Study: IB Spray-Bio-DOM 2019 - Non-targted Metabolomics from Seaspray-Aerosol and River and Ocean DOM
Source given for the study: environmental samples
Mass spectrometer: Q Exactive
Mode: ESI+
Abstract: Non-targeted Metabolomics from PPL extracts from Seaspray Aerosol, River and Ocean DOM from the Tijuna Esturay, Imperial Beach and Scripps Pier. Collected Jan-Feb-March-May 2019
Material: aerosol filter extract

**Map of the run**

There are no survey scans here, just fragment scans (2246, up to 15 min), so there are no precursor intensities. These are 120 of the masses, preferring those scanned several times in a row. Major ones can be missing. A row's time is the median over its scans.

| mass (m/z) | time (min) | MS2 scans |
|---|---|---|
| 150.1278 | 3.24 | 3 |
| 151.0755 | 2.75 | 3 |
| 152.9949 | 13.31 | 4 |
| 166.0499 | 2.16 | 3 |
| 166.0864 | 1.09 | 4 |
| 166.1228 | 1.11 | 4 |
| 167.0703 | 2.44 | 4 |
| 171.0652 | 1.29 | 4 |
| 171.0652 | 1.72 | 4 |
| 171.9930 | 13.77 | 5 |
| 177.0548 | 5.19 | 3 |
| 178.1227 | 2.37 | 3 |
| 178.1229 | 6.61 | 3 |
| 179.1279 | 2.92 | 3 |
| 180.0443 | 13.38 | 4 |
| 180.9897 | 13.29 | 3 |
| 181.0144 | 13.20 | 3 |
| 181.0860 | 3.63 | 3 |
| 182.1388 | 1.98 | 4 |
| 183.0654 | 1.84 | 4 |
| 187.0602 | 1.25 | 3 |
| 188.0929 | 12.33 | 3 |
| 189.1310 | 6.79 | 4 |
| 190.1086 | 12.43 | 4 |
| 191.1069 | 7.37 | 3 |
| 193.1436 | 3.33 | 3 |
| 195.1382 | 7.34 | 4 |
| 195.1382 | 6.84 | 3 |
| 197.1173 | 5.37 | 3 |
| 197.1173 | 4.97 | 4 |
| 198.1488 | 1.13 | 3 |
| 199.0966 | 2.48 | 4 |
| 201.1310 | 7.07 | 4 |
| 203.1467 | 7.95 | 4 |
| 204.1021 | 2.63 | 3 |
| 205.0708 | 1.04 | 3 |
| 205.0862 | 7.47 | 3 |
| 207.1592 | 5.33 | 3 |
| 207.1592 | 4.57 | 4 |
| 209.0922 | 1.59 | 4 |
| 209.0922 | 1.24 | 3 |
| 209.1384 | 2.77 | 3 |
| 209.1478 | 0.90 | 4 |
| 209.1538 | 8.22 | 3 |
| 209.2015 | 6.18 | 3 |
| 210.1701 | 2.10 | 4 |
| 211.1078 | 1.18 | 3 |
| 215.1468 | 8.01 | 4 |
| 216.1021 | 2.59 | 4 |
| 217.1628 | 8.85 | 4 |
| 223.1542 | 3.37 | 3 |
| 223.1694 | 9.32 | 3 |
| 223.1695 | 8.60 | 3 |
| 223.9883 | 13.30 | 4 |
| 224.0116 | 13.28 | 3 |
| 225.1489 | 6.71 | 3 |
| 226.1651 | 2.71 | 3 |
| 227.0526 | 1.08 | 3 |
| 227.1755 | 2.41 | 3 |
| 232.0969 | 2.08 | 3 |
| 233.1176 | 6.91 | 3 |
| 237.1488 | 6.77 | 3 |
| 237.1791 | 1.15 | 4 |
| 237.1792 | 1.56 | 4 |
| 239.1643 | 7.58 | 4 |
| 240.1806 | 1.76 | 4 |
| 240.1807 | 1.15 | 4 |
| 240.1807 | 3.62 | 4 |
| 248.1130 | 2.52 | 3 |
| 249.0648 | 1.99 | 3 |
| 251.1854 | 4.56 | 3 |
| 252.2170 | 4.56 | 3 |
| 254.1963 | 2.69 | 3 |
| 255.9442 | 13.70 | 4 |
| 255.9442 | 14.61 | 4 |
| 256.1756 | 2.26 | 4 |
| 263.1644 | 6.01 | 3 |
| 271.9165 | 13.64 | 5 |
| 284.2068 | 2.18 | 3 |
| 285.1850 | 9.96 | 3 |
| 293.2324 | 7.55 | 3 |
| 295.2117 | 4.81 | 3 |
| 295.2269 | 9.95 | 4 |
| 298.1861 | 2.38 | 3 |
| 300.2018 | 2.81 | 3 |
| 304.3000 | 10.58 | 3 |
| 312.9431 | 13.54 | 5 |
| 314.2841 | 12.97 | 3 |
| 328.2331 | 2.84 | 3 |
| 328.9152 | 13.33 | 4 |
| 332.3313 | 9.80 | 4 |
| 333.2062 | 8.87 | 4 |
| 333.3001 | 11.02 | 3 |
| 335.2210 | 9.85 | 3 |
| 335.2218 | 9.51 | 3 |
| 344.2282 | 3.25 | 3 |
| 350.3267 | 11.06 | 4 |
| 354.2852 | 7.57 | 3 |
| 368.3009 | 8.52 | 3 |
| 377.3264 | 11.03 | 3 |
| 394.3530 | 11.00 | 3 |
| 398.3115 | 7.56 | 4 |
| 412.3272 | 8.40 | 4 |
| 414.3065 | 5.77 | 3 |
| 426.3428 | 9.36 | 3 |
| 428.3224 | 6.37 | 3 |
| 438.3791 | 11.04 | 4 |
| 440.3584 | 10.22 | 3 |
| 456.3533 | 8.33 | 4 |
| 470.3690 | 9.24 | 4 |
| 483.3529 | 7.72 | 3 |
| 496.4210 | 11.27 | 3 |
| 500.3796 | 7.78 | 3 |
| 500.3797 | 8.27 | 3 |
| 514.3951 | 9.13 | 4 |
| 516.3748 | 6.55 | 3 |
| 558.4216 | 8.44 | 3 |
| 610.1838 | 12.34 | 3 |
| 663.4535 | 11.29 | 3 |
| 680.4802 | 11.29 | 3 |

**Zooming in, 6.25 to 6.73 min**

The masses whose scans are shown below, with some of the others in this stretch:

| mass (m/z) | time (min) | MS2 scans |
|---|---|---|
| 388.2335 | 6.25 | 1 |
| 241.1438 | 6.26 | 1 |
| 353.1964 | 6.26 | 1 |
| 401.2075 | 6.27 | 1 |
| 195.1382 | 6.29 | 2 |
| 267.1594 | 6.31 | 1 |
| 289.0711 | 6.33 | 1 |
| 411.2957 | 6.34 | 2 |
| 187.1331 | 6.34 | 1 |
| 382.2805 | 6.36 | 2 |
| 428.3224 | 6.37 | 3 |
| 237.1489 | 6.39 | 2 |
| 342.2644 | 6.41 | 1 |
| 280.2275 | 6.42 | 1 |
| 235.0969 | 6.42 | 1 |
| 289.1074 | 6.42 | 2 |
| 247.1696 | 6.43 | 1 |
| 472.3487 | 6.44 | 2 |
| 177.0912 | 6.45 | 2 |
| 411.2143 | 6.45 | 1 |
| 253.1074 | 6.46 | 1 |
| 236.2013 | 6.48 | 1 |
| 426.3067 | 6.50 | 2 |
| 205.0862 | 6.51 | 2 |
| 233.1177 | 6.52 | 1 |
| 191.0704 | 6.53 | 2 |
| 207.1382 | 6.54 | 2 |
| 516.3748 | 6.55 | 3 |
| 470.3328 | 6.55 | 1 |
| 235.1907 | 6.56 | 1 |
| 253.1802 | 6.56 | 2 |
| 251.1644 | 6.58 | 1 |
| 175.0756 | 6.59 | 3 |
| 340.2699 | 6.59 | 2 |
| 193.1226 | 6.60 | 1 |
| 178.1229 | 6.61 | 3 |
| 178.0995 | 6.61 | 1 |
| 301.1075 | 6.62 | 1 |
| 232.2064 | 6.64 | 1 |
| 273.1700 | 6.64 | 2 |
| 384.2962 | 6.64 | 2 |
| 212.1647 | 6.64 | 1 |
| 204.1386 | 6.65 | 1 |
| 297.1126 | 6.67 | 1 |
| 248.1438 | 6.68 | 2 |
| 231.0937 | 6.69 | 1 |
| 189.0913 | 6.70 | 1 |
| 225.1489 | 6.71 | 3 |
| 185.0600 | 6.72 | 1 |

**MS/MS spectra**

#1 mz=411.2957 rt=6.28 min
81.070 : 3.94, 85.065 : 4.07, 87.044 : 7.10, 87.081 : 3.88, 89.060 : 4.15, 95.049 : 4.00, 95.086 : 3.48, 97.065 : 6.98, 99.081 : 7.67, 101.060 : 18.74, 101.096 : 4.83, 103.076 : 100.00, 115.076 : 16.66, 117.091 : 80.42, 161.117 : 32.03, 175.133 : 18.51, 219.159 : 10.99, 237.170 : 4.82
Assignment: C20H43O8+; most likely C20H42O8 as [M+H]+. No structure assigned.
Peak assignments: 237.170 C11H25O5+ | 219.159 C11H23O4+ | 175.133 C9H19O3+ | 161.117 C8H17O3+ | 117.091 C6H13O2+ | 115.076 C6H11O2+ | 103.076 C5H11O2+ | 101.096 C6H13O+ | 101.060 C5H9O2+ | 99.081 C6H11O+ | 97.065 C6H9O+ | 95.049 C6H7O+ | 89.060 C4H9O2+ | 87.044 C4H7O2+ | 85.065 C5H9O+
Candidates for C20H42O8 [M+H]+, with the chance of each: CC(O)COC(C)COC(C)COC(C)COC(C)COC(C)COCCO (in silico): 6% | CC(CO)OCC(C)OCC(C)OCC(C)OCC(C)OCC(C)OCCO (in silico): 5% | CCOCC(O)COC(C)COC(C)COC(C)COC(C)COC(C)CO: 3% | none of these: 86%

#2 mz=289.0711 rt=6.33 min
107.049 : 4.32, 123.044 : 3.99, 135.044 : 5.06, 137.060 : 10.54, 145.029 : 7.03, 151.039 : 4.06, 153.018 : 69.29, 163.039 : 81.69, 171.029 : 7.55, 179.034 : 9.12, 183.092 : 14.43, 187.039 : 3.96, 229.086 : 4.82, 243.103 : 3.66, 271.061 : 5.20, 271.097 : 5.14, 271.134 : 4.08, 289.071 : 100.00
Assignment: [M+H]+ of C15H12O6; probably Eriodictyol, O=C1CC(c2ccc(O)c(O)c2)Oc2cc(O)cc(O)c21 or a near isomer. Class: Linear 1,3-diarylpropanoids.
Peak assignments: 289.071 C15H13O6+ precursor | 271.061 C15H11O5+ loss of H2O | 187.039 C11H7O3+ | 179.034 C9H7O4+ | 171.029 C7H7O5+ | 163.039 C9H7O3+ | 153.018 C7H5O4+ | 151.039 C8H7O3+ | 145.029 C9H5O2+ | 137.060 C8H9O2+ | 135.044 C8H7O2+ | 123.044 C7H7O2+ | 107.049 C7H7O+
Candidates for C15H12O6 [M+H]+, with the chance of each: Eriodictyol, O=C1CC(c2ccc(O)c(O)c2)Oc2cc(O)cc(O)c21: 45% | 2',3,4,4',6'-pentahydroxychalcone, O=C(C=Cc1ccc(O)c(O)c1)c1c(O)cc(O)cc1O: 22% | none of these: 33%

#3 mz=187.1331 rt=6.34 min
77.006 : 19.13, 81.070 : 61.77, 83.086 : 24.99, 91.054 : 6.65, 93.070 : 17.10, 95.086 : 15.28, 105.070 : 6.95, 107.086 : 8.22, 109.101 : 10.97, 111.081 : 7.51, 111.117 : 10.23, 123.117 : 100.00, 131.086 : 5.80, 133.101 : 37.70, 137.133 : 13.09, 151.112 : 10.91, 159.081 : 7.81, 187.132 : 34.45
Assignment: C10H19O3+; most likely C10H18O3 as [M+H]+. No structure assigned.
Peak assignments: 187.132 C10H19O3+ precursor | 151.112 C10H15O+ loss of 2 H2O | 133.101 C10H13+ loss of 3 H2O | 123.117 C9H15+ loss of CH2O2 + H2O | 111.117 C8H15+ loss of C2H4O3 | 111.081 C7H11O+ loss of C3H8O2 | 109.101 C8H13+ loss of C2H6O3 | 107.086 C8H11+ | 105.070 C8H9+ | 95.086 C7H11+ loss of C3H8O3 | 93.070 C7H9+ | 91.054 C7H7+ | 83.086 C6H11+ | 81.070 C6H9+

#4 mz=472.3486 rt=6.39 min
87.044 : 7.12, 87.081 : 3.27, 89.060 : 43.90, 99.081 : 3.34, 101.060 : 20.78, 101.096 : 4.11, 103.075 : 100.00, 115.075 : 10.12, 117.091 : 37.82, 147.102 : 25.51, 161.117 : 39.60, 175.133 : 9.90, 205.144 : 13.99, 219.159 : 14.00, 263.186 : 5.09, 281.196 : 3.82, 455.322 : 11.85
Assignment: C22H50NO9+; most likely C22H46O9 as [M+NH4]+. No structure assigned. Class: Organooxygen compounds.
Peak assignments: 455.322 C22H47O9+ loss of NH3 | 219.159 C11H23O4+ | 205.144 C10H21O4+ | 175.133 C9H19O3+ | 161.117 C8H17O3+ | 147.102 C7H15O3+ | 117.091 C6H13O2+ | 115.075 C6H11O2+ | 103.075 C5H11O2+ | 101.096 C6H13O+ | 101.060 C5H9O2+ | 89.060 C4H9O2+ | 87.044 C4H7O2+

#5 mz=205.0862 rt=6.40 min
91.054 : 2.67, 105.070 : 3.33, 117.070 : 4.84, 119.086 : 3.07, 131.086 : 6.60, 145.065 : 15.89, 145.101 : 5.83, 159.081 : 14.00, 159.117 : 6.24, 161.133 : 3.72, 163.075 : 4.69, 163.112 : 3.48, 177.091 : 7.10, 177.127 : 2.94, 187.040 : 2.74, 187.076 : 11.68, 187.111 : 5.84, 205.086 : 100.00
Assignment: The ion is C12H13O3+.
Peak assignments: 205.086 C12H13O3+ precursor | 187.076 C12H11O2+ loss of H2O | 177.091 C11H13O2+ loss of CO | 163.075 C10H11O2+ loss of C2H2O | 159.081 C11H11O+ loss of CH2O2 | 145.065 C10H9O+ loss of C2H4O2 | 131.086 C10H11+ loss of C2H2O3 | 119.086 C9H11+ loss of C3H2O3 | 117.070 C9H9+ loss of C3H4O3 | 105.070 C8H9+ | 91.054 C7H7+

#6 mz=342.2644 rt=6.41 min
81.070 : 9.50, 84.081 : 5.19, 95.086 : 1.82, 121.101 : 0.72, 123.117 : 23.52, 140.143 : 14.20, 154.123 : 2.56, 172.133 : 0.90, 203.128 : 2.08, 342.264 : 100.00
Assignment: The ion is C19H36NO4+.
Peak assignments: 342.264 C19H36NO4+ precursor | 203.128 C10H19O4+ | 154.123 C9H16NO+ | 140.143 C9H18N+ | 123.117 C9H15+ | 95.086 C7H11+ | 84.081 C5H10N+ | 81.070 C6H9+

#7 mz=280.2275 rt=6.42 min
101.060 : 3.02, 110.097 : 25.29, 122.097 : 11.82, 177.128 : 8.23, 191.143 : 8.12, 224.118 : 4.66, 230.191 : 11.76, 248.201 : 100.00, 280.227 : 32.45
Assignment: C17H30NO2+; most likely C17H29NO2 as [M+H]+. No structure assigned.
Peak assignments: 280.227 C17H30NO2+ precursor | 248.201 C16H26NO+ loss of CH4O | 230.191 C16H24N+ | 191.143 C13H19O+ loss of C4H11NO | 177.128 C12H17O+ | 122.097 C8H12N+ | 110.097 C7H12N+

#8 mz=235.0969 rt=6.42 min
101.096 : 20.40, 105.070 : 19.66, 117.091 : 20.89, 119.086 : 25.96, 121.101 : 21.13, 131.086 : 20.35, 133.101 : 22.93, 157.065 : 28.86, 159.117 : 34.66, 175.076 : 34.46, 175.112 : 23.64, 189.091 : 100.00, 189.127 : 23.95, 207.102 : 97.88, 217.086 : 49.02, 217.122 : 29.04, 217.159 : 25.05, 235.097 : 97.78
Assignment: The ion is C13H15O4+.
Peak assignments: 235.097 C13H15O4+ precursor | 217.086 C13H13O3+ loss of H2O | 207.102 C12H15O3+ loss of CO | 189.091 C12H13O2+ loss of CH2O2 | 175.076 C11H11O2+ loss of C2H4O2 | 157.065 C11H9O+ loss of C2H6O3 | 133.101 C10H13+ | 131.086 C10H11+ | 119.086 C9H11+ | 105.070 C8H9+

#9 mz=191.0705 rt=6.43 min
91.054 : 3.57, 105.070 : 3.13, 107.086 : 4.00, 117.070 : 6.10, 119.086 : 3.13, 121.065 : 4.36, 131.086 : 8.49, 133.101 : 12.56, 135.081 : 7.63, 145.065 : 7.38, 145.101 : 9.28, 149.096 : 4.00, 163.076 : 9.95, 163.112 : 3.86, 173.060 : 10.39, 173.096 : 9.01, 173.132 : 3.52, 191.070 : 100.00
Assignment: Best ion formula, uncertain: C11H11O3+.
Peak assignments: 191.070 C11H11O3+ precursor | 173.060 C11H9O2+ loss of H2O | 163.076 C10H11O2+ loss of CO | 145.065 C10H9O+ loss of CH2O2 | 135.081 C9H11O+ loss of C2O2 | 121.065 C8H9O+ loss of C3H2O2 | 119.086 C9H11+ loss of C2O3 | 117.070 C9H9+ loss of C2H2O3 | 107.086 C8H11+ loss of C3O3 | 105.070 C8H9+ loss of C3H2O3 | 91.054 C7H7+

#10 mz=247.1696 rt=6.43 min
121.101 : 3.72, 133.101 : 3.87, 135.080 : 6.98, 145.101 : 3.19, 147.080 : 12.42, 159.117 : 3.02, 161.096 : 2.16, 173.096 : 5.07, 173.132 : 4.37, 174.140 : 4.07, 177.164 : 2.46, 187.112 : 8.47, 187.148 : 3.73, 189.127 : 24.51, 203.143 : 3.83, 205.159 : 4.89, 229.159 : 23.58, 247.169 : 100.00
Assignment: C16H23O2+; most likely C16H22O2 as [M+H]+. No structure assigned.
Peak assignments: 247.169 C16H23O2+ precursor | 229.159 C16H21O+ loss of H2O | 205.159 C14H21O+ loss of C2H2O | 203.143 C14H19O+ loss of C2H4O | 189.127 C13H17O+ loss of C3H6O | 187.148 C14H19+ loss of C2H4O2 | 187.112 C13H15O+ loss of C3H8O | 177.164 C13H21+ loss of C3H2O2 | 174.140 C13H18+• | 173.132 C13H17+ loss of C3H6O2 | 173.096 C12H13O+ loss of C4H10O | 161.096 C11H13O+ loss of C5H10O | 159.117 C12H15+ loss of C4H8O2 | 147.080 C10H11O+ | 145.101 C11H13+ | 135.080 C9H11O+ | 133.101 C10H13+
Candidates for C16H22O2 [M+H]+, with the chance of each: CC(=O)C=C(C)C=CC1C(C)=CC(=O)CC1(C)C: 6% | 10-butyl-2-methyltricyclo[6.3.0.01,5]undec-10-ene-3,7-dione, CCCCC1=CC23C(CC(=O)C2C)CC(=O)C3C1: 5% | none of these: 89%

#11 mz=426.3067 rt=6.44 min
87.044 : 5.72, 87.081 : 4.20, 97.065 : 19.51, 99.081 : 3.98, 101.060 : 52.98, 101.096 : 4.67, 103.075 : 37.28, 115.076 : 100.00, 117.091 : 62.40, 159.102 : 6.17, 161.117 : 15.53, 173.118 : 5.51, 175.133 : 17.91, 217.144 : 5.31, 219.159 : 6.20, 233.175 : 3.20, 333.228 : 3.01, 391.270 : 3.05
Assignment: C20H44NO8+; most likely C20H40O8 as [M+NH4]+. No structure assigned.
Peak assignments: 219.159 C11H23O4+ | 217.144 C11H21O4+ | 175.133 C9H19O3+ | 173.118 C9H17O3+ | 161.117 C8H17O3+ | 159.102 C8H15O3+ | 117.091 C6H13O2+ | 115.076 C6H11O2+ | 103.075 C5H11O2+ | 101.096 C6H13O+ | 101.060 C5H9O2+ | 97.065 C6H9O+ | 87.081 C5H11O+ | 87.044 C4H7O2+

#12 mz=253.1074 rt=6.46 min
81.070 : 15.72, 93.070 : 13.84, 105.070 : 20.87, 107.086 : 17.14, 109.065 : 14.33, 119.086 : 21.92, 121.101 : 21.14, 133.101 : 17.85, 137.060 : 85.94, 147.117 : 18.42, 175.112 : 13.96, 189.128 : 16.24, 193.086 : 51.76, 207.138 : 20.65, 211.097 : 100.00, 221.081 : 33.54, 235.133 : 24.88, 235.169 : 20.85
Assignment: The ion is C13H17O5+.
Peak assignments: 221.081 C12H13O4+ loss of CH4O | 211.097 C11H15O4+ loss of C2H2O | 193.086 C11H13O3+ loss of C2H4O2 | 175.112 C12H15O+ loss of CH2O4 | 147.117 C11H15+ | 137.060 C8H9O2+ | 133.101 C10H13+ | 119.086 C9H11+ | 109.065 C7H9O+ | 107.086 C8H11+ | 105.070 C8H9+ | 93.070 C7H9+ | 81.070 C6H9+

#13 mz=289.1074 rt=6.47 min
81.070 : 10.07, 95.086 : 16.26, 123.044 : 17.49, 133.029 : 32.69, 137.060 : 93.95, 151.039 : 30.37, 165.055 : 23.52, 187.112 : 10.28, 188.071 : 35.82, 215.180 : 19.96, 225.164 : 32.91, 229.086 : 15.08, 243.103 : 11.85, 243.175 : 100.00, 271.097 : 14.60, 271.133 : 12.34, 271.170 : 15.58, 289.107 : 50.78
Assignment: The ion is C16H17O5+.
Peak assignments: 289.107 C16H17O5+ precursor | 271.097 C16H15O4+ loss of H2O | 229.086 C14H13O3+ loss of C2H4O2 | 187.112 C13H15O+ | 165.055 C9H9O3+ | 151.039 C8H7O3+ | 137.060 C8H9O2+ | 133.029 C8H5O2+ | 123.044 C7H7O2+ | 95.086 C7H11+ | 81.070 C6H9+
Candidates for C16H16O5 [M+H]+, with the chance of each: COc1ccc(OCC(=O)c2cc(C)c(O)cc2O)cc1: 14% | COc1cccc(OCC(=O)c2ccc(O)c(C)c2O)c1: 4% | none of these: 82%

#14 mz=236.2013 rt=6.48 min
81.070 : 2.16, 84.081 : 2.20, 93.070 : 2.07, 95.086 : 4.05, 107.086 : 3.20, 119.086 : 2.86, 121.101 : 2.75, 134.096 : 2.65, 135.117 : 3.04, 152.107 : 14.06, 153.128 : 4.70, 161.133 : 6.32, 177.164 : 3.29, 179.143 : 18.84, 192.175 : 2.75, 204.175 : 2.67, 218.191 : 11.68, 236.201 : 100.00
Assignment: The ion is C15H26NO+.
Peak assignments: 236.201 C15H26NO+ precursor | 218.191 C15H24N+ loss of H2O | 204.175 C14H22N+ loss of CH4O | 192.175 C13H22N+ loss of C2H4O | 179.143 C12H19O+ loss of C3H7N | 177.164 C13H21+ loss of C2H5NO | 161.133 C12H17+ loss of C3H9NO | 153.128 C10H17O+ loss of C5H9N | 152.107 C9H14NO+ loss of C6H12 | 135.117 C10H15+ | 134.096 C9H12N+ | 119.086 C9H11+ | 107.086 C8H11+ | 95.086 C7H11+ | 93.070 C7H9+ | 84.081 C5H10N+ | 81.070 C6H9+

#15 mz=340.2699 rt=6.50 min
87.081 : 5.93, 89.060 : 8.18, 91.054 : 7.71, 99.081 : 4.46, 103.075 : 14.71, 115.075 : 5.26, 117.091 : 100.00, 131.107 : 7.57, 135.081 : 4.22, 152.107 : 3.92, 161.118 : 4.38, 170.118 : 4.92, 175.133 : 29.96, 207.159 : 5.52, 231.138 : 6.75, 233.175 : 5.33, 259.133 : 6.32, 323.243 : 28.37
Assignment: C16H38NO6+; most likely C16H34O6 as [M+NH4]+. No structure assigned.
Peak assignments: 323.243 C16H35O6+ loss of NH3 | 207.159 C10H23O4+ | 175.133 C9H19O3+ | 170.118 C9H16NO2+ | 161.118 C8H17O3+ | 135.081 C9H11O+ | 131.107 C7H15O2+ | 117.091 C6H13O2+ | 115.075 C6H11O2+ | 103.075 C5H11O2+ | 99.081 C6H11O+ | 91.054 C7H7+ | 89.060 C4H9O2+ | 87.081 C5H11O+
Candidates for C16H34O6 [M+NH4]+, with the chance of each: COCC(C)OCC(C)OCC(C)OCC(C)OCC(C)O: 17% | COCCCOCCCOCCCOCCCOCCCO (in silico): 14% | COC(C)COC(C)COC(C)COC(C)COC(C)CO: 12% | none of these: 57%

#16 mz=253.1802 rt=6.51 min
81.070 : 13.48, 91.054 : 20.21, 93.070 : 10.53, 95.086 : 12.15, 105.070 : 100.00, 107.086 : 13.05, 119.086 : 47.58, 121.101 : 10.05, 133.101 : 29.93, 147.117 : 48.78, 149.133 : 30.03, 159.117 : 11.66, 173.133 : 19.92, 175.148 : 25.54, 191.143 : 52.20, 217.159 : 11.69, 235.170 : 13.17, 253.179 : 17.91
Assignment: The ion is C15H25O3+.
Peak assignments: 253.179 C15H25O3+ precursor | 235.170 C15H23O2+ loss of H2O | 217.159 C15H21O+ loss of 2 H2O | 191.143 C13H19O+ loss of C2H6O2 | 175.148 C13H19+ loss of C2H6O3 | 173.133 C13H17+ | 159.117 C12H15+ | 149.133 C11H17+ | 147.117 C11H15+ | 133.101 C10H13+ | 119.086 C9H11+ | 107.086 C8H11+ | 105.070 C8H9+ | 95.086 C7H11+ | 93.070 C7H9+ | 91.054 C7H7+ | 81.070 C6H9+

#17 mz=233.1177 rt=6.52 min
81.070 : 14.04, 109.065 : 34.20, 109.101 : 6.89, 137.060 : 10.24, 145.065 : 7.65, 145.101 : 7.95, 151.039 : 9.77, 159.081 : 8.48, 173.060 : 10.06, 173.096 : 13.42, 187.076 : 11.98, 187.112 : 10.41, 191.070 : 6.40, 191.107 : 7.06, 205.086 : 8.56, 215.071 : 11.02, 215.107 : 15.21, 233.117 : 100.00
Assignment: The ion is C14H17O3+.
Peak assignments: 233.117 C14H17O3+ precursor | 215.107 C14H15O2+ loss of H2O | 205.086 C12H13O3+ loss of C2H4 | 191.107 C12H15O2+ loss of C2H2O | 191.070 C11H11O3+ loss of C3H6 | 187.112 C13H15O+ loss of CH2O2 | 187.076 C12H11O2+ loss of C2H6O | 173.096 C12H13O+ loss of C2H4O2 | 173.060 C11H9O2+ loss of C3H8O | 159.081 C11H11O+ loss of C3H6O2 | 151.039 C8H7O3+ loss of C6H10 | 145.101 C11H13+ loss of C3H4O3 | 145.065 C10H9O+ loss of C4H8O2 | 137.060 C8H9O2+ loss of C6H8O | 109.101 C8H13+ | 109.065 C7H9O+ | 81.070 C6H9+

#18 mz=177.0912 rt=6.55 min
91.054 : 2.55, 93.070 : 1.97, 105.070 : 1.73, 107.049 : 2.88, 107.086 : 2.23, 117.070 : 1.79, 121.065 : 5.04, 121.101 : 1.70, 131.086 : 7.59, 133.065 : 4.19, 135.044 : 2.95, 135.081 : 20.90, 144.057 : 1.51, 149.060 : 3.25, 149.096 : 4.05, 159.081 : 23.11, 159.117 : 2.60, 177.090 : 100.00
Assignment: The ion is C11H13O2+.
Peak assignments: 177.090 C11H13O2+ precursor | 159.081 C11H11O+ loss of H2O | 149.096 C10H13O+ loss of CO | 149.060 C9H9O2+ loss of C2H4 | 135.081 C9H11O+ loss of C2H2O | 135.044 C8H7O2+ loss of C3H6 | 133.065 C9H9O+ loss of C2H4O | 131.086 C10H11+ loss of CH2O2 | 121.065 C8H9O+ loss of C3H4O | 117.070 C9H9+ loss of C2H4O2 | 107.086 C8H11+ loss of C3H2O2 | 107.049 C7H7O+ loss of C4H6O | 105.070 C8H9+ loss of C3H4O2 | 93.070 C7H9+ loss of C4H4O2 | 91.054 C7H7+ loss of C4H6O2

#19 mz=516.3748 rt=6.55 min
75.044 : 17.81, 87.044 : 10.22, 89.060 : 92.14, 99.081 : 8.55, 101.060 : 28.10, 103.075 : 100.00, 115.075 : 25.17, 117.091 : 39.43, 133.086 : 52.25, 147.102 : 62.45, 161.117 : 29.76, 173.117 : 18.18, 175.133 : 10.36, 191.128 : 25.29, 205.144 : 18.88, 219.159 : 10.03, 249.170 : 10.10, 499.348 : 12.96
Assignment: C24H54NO10+; most likely C24H50O10 as [M+NH4]+. No structure assigned.
Peak assignments: 499.348 C24H51O10+ loss of NH3 | 249.170 C12H25O5+ | 219.159 C11H23O4+ | 205.144 C10H21O4+ | 191.128 C9H19O4+ | 175.133 C9H19O3+ | 173.117 C9H17O3+ | 161.117 C8H17O3+ | 147.102 C7H15O3+ | 133.086 C6H13O3+ | 117.091 C6H13O2+ | 115.075 C6H11O2+ | 103.075 C5H11O2+ | 101.060 C5H9O2+ | 99.081 C6H11O+ | 89.060 C4H9O2+ | 87.044 C4H7O2+ | 75.044 C3H7O2+

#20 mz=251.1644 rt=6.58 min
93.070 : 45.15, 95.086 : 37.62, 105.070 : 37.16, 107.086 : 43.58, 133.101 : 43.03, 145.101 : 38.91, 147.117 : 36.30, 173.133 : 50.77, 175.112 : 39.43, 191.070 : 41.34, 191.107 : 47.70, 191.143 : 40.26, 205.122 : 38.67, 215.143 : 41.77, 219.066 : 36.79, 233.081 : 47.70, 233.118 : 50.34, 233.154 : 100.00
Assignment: Mass differences fit H2O to 233.154, 2 H2O to 215.143, C2H6O to 205.122, C2H4O2 to 191.143. Low-mass fragments fit 173.133 C13H17+, 147.117 C11H15+, 145.101 C11H13+, 133.101 C10H13+, 107.086 C8H11+, 105.070 C8H9+, 95.086 C7H11+, 93.070 C7H9+.

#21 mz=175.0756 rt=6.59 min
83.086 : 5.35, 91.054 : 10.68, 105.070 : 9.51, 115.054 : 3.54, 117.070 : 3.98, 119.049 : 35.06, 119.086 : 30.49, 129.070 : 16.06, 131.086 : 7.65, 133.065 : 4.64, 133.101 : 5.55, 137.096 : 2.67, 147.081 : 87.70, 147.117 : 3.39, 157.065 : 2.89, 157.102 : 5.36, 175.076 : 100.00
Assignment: The ion is C11H11O2+.
Peak assignments: 175.076 C11H11O2+ precursor | 147.081 C10H11O+ loss of CO | 133.065 C9H9O+ loss of C2H2O | 131.086 C10H11+ loss of CO2 | 129.070 C10H9+ loss of CH2O2 | 119.086 C9H11+ loss of C2O2 | 119.049 C8H7O+ loss of C3H4O | 117.070 C9H9+ loss of C2H2O2 | 115.054 C9H7+ loss of C2H4O2 | 105.070 C8H9+ loss of C3H2O2 | 91.054 C7H7+ loss of C4H4O2

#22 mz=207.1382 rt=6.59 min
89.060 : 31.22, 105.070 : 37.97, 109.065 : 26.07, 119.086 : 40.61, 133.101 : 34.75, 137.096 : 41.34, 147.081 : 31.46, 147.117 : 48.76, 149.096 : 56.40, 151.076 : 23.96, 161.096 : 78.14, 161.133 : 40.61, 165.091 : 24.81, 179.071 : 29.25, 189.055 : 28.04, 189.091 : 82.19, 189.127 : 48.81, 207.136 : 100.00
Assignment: The ion is C13H19O2+.
Peak assignments: 207.136 C13H19O2+ precursor | 189.127 C13H17O+ loss of H2O | 165.091 C10H13O2+ loss of C3H6 | 161.133 C12H17+ loss of CH2O2 | 161.096 C11H13O+ loss of C2H6O | 151.076 C9H11O2+ loss of C4H8 | 149.096 C10H13O+ loss of C3H6O | 147.117 C11H15+ loss of C2H4O2 | 147.081 C10H11O+ loss of C3H8O | 137.096 C9H13O+ loss of C4H6O | 133.101 C10H13+ loss of C3H6O2 | 119.086 C9H11+ loss of C4H8O2 | 109.065 C7H9O+ loss of C6H10O | 105.070 C8H9+

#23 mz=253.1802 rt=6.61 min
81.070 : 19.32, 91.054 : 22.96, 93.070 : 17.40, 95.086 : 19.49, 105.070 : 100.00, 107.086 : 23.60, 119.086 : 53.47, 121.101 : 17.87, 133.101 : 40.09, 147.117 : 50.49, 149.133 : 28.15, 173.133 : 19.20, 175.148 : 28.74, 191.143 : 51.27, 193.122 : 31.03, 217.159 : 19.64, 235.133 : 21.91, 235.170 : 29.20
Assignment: The ion is C15H25O3+.
Peak assignments: 235.170 C15H23O2+ loss of H2O | 217.159 C15H21O+ loss of 2 H2O | 193.122 C12H17O2+ loss of C3H8O | 191.143 C13H19O+ loss of C2H6O2 | 175.148 C13H19+ loss of C2H6O3 | 173.133 C13H17+ | 149.133 C11H17+ | 147.117 C11H15+ | 133.101 C10H13+ | 119.086 C9H11+ | 107.086 C8H11+ | 105.070 C8H9+ | 95.086 C7H11+ | 93.070 C7H9+ | 91.054 C7H7+ | 81.070 C6H9+

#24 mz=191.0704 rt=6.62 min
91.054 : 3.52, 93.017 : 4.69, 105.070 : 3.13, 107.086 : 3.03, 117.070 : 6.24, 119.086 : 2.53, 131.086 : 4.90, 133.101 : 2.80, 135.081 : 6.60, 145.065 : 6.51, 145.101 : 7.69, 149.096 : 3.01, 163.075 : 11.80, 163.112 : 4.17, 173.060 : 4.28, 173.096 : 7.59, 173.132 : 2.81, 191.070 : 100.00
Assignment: Best ion formula, uncertain: C11H11O3+.
Peak assignments: 191.070 C11H11O3+ precursor | 173.060 C11H9O2+ loss of H2O | 163.075 C10H11O2+ loss of CO | 145.065 C10H9O+ loss of CH2O2 | 135.081 C9H11O+ loss of C2O2 | 119.086 C9H11+ loss of C2O3 | 117.070 C9H9+ loss of C2H2O3 | 107.086 C8H11+ loss of C3O3 | 105.070 C8H9+ loss of C3H2O3 | 91.054 C7H7+

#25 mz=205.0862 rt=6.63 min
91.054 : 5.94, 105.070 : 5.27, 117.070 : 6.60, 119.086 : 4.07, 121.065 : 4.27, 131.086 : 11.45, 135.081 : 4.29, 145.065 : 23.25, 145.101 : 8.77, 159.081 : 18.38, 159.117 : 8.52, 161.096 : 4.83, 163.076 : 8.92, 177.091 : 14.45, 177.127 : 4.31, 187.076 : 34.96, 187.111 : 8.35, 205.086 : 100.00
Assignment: The ion is C12H13O3+.
Peak assignments: 205.086 C12H13O3+ precursor | 187.076 C12H11O2+ loss of H2O | 177.091 C11H13O2+ loss of CO | 163.076 C10H11O2+ loss of C2H2O | 161.096 C11H13O+ loss of CO2 | 159.081 C11H11O+ loss of CH2O2 | 145.065 C10H9O+ loss of C2H4O2 | 135.081 C9H11O+ loss of C3H2O2 | 131.086 C10H11+ loss of C2H2O3 | 121.065 C8H9O+ loss of C4H4O2 | 119.086 C9H11+ loss of C3H2O3 | 117.070 C9H9+ loss of C3H4O3 | 105.070 C8H9+ | 91.054 C7H7+

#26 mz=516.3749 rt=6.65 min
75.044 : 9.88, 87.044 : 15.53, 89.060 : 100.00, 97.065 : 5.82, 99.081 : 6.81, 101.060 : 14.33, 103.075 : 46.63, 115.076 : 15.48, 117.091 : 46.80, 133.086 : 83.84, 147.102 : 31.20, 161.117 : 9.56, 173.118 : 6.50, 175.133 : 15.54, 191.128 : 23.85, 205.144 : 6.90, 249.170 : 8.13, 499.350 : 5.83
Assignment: C24H54NO10+; most likely C24H50O10 as [M+NH4]+. No structure assigned.
Peak assignments: 249.170 C12H25O5+ | 205.144 C10H21O4+ | 191.128 C9H19O4+ | 175.133 C9H19O3+ | 173.118 C9H17O3+ | 161.117 C8H17O3+ | 147.102 C7H15O3+ | 133.086 C6H13O3+ | 117.091 C6H13O2+ | 115.076 C6H11O2+ | 103.075 C5H11O2+ | 101.060 C5H9O2+ | 99.081 C6H11O+ | 97.065 C6H9O+ | 89.060 C4H9O2+ | 87.044 C4H7O2+ | 75.044 C3H7O2+

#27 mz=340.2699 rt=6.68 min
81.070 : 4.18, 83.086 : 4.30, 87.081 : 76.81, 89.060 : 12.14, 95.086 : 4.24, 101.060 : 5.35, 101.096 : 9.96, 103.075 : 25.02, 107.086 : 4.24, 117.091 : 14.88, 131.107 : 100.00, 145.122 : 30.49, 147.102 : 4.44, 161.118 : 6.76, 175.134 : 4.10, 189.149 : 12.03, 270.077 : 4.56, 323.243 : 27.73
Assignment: C16H38NO6+; most likely C16H34O6 as [M+NH4]+. No structure assigned.
Peak assignments: 323.243 C16H35O6+ loss of NH3 | 175.134 C9H19O3+ | 161.118 C8H17O3+ | 147.102 C7H15O3+ | 145.122 C8H17O2+ | 131.107 C7H15O2+ | 117.091 C6H13O2+ | 107.086 C8H11+ | 103.075 C5H11O2+ | 101.096 C6H13O+ | 101.060 C5H9O2+ | 95.086 C7H11+ | 89.060 C4H9O2+ | 87.081 C5H11O+ | 83.086 C6H11+ | 81.070 C6H9+

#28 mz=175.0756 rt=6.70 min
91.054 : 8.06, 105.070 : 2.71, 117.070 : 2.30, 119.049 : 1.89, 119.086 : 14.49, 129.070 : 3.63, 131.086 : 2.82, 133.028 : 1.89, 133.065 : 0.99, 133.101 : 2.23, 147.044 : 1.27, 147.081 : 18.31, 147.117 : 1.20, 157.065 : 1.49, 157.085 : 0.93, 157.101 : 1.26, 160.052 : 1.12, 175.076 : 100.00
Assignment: The ion is C11H11O2+.
Peak assignments: 175.076 C11H11O2+ precursor | 157.065 C11H9O+ loss of H2O | 147.081 C10H11O+ loss of CO | 147.044 C9H7O2+ loss of C2H4 | 133.065 C9H9O+ loss of C2H2O | 133.028 C8H5O2+ loss of C3H6 | 131.086 C10H11+ loss of CO2 | 129.070 C10H9+ loss of CH2O2 | 119.086 C9H11+ loss of C2O2 | 119.049 C8H7O+ loss of C3H4O | 117.070 C9H9+ loss of C2H2O2 | 105.070 C8H9+ loss of C3H2O2 | 91.054 C7H7+ loss of C4H4O2

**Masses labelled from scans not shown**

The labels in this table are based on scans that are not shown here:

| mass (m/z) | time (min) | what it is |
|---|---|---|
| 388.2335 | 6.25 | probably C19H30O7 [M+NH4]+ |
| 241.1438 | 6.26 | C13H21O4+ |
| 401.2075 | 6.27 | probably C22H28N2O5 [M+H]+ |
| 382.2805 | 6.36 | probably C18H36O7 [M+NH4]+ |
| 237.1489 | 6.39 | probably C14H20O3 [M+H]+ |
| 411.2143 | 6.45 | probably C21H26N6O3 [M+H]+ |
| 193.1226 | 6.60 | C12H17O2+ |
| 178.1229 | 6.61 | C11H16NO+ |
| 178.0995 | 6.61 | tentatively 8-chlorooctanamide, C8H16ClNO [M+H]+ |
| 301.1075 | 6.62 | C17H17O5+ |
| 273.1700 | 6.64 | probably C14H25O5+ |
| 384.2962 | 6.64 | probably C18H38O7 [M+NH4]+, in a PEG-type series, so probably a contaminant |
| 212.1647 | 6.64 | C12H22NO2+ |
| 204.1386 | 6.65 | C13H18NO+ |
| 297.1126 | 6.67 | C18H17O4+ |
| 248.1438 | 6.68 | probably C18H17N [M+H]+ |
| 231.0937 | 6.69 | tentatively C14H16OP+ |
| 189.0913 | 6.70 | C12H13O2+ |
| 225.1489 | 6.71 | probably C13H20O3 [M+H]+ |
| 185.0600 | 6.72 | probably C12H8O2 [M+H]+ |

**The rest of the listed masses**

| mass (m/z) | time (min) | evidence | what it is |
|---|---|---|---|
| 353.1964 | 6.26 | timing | probably [M+H-H2O]+ of the molecule that gives 388.2335 (C19H30O7) |
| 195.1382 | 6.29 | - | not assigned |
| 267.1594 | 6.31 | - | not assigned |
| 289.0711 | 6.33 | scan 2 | likely Eriodictyol or an isomer, C15H12O6 [M+H]+ |
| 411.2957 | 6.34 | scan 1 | probably C20H42O8 [M+H]+ |
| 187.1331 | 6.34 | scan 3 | probably C10H18O3 [M+H]+ |
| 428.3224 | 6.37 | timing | probably [M+NH4]+ of the molecule that gives 411.2957 (C20H42O8) |
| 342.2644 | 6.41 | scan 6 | C19H36NO4+ |
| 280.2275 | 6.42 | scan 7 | probably C17H29NO2 [M+H]+ |
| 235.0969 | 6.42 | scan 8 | C13H15O4+ |
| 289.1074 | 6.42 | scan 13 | C16H17O5+ |
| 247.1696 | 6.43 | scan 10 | probably C16H22O2 [M+H]+ |
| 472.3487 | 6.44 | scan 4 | probably C22H46O9 [M+NH4]+, in a PEG-type series, so probably a contaminant |
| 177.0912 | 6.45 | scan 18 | C11H13O2+ |
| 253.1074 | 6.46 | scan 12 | C13H17O5+ |
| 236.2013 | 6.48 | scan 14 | C15H26NO+ |
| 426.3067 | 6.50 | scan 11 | probably C20H40O8 [M+NH4]+ |
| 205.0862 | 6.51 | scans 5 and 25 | C12H13O3+ |
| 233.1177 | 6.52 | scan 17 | C14H17O3+ |
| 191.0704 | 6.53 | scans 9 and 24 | tentatively C11H11O3+ |
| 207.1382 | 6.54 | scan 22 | C13H19O2+ |
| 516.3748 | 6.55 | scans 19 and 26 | probably C24H50O10 [M+NH4]+, in a PEG-type series, so probably a contaminant |
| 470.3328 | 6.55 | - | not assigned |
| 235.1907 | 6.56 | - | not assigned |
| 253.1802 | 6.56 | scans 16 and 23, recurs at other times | C15H25O3+ (perhaps background, or a peak's tail) |
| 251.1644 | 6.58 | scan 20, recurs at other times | not assigned (perhaps background, or a peak's tail) |
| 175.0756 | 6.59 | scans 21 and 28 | C11H11O2+ |
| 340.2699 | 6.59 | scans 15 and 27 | probably C16H34O6 [M+NH4]+, in a PEG-type series, so probably a contaminant |
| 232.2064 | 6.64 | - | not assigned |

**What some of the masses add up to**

- At 6.25 min, 2 masses probably come from one molecule, C19H30O7: 388.2335 [M+NH4]+ and 353.1964 [M+H-H2O]+.
- At 6.34 min, 2 masses probably come from one molecule, C20H42O8: 411.2957 [M+H]+ and 428.3224 [M+NH4]+.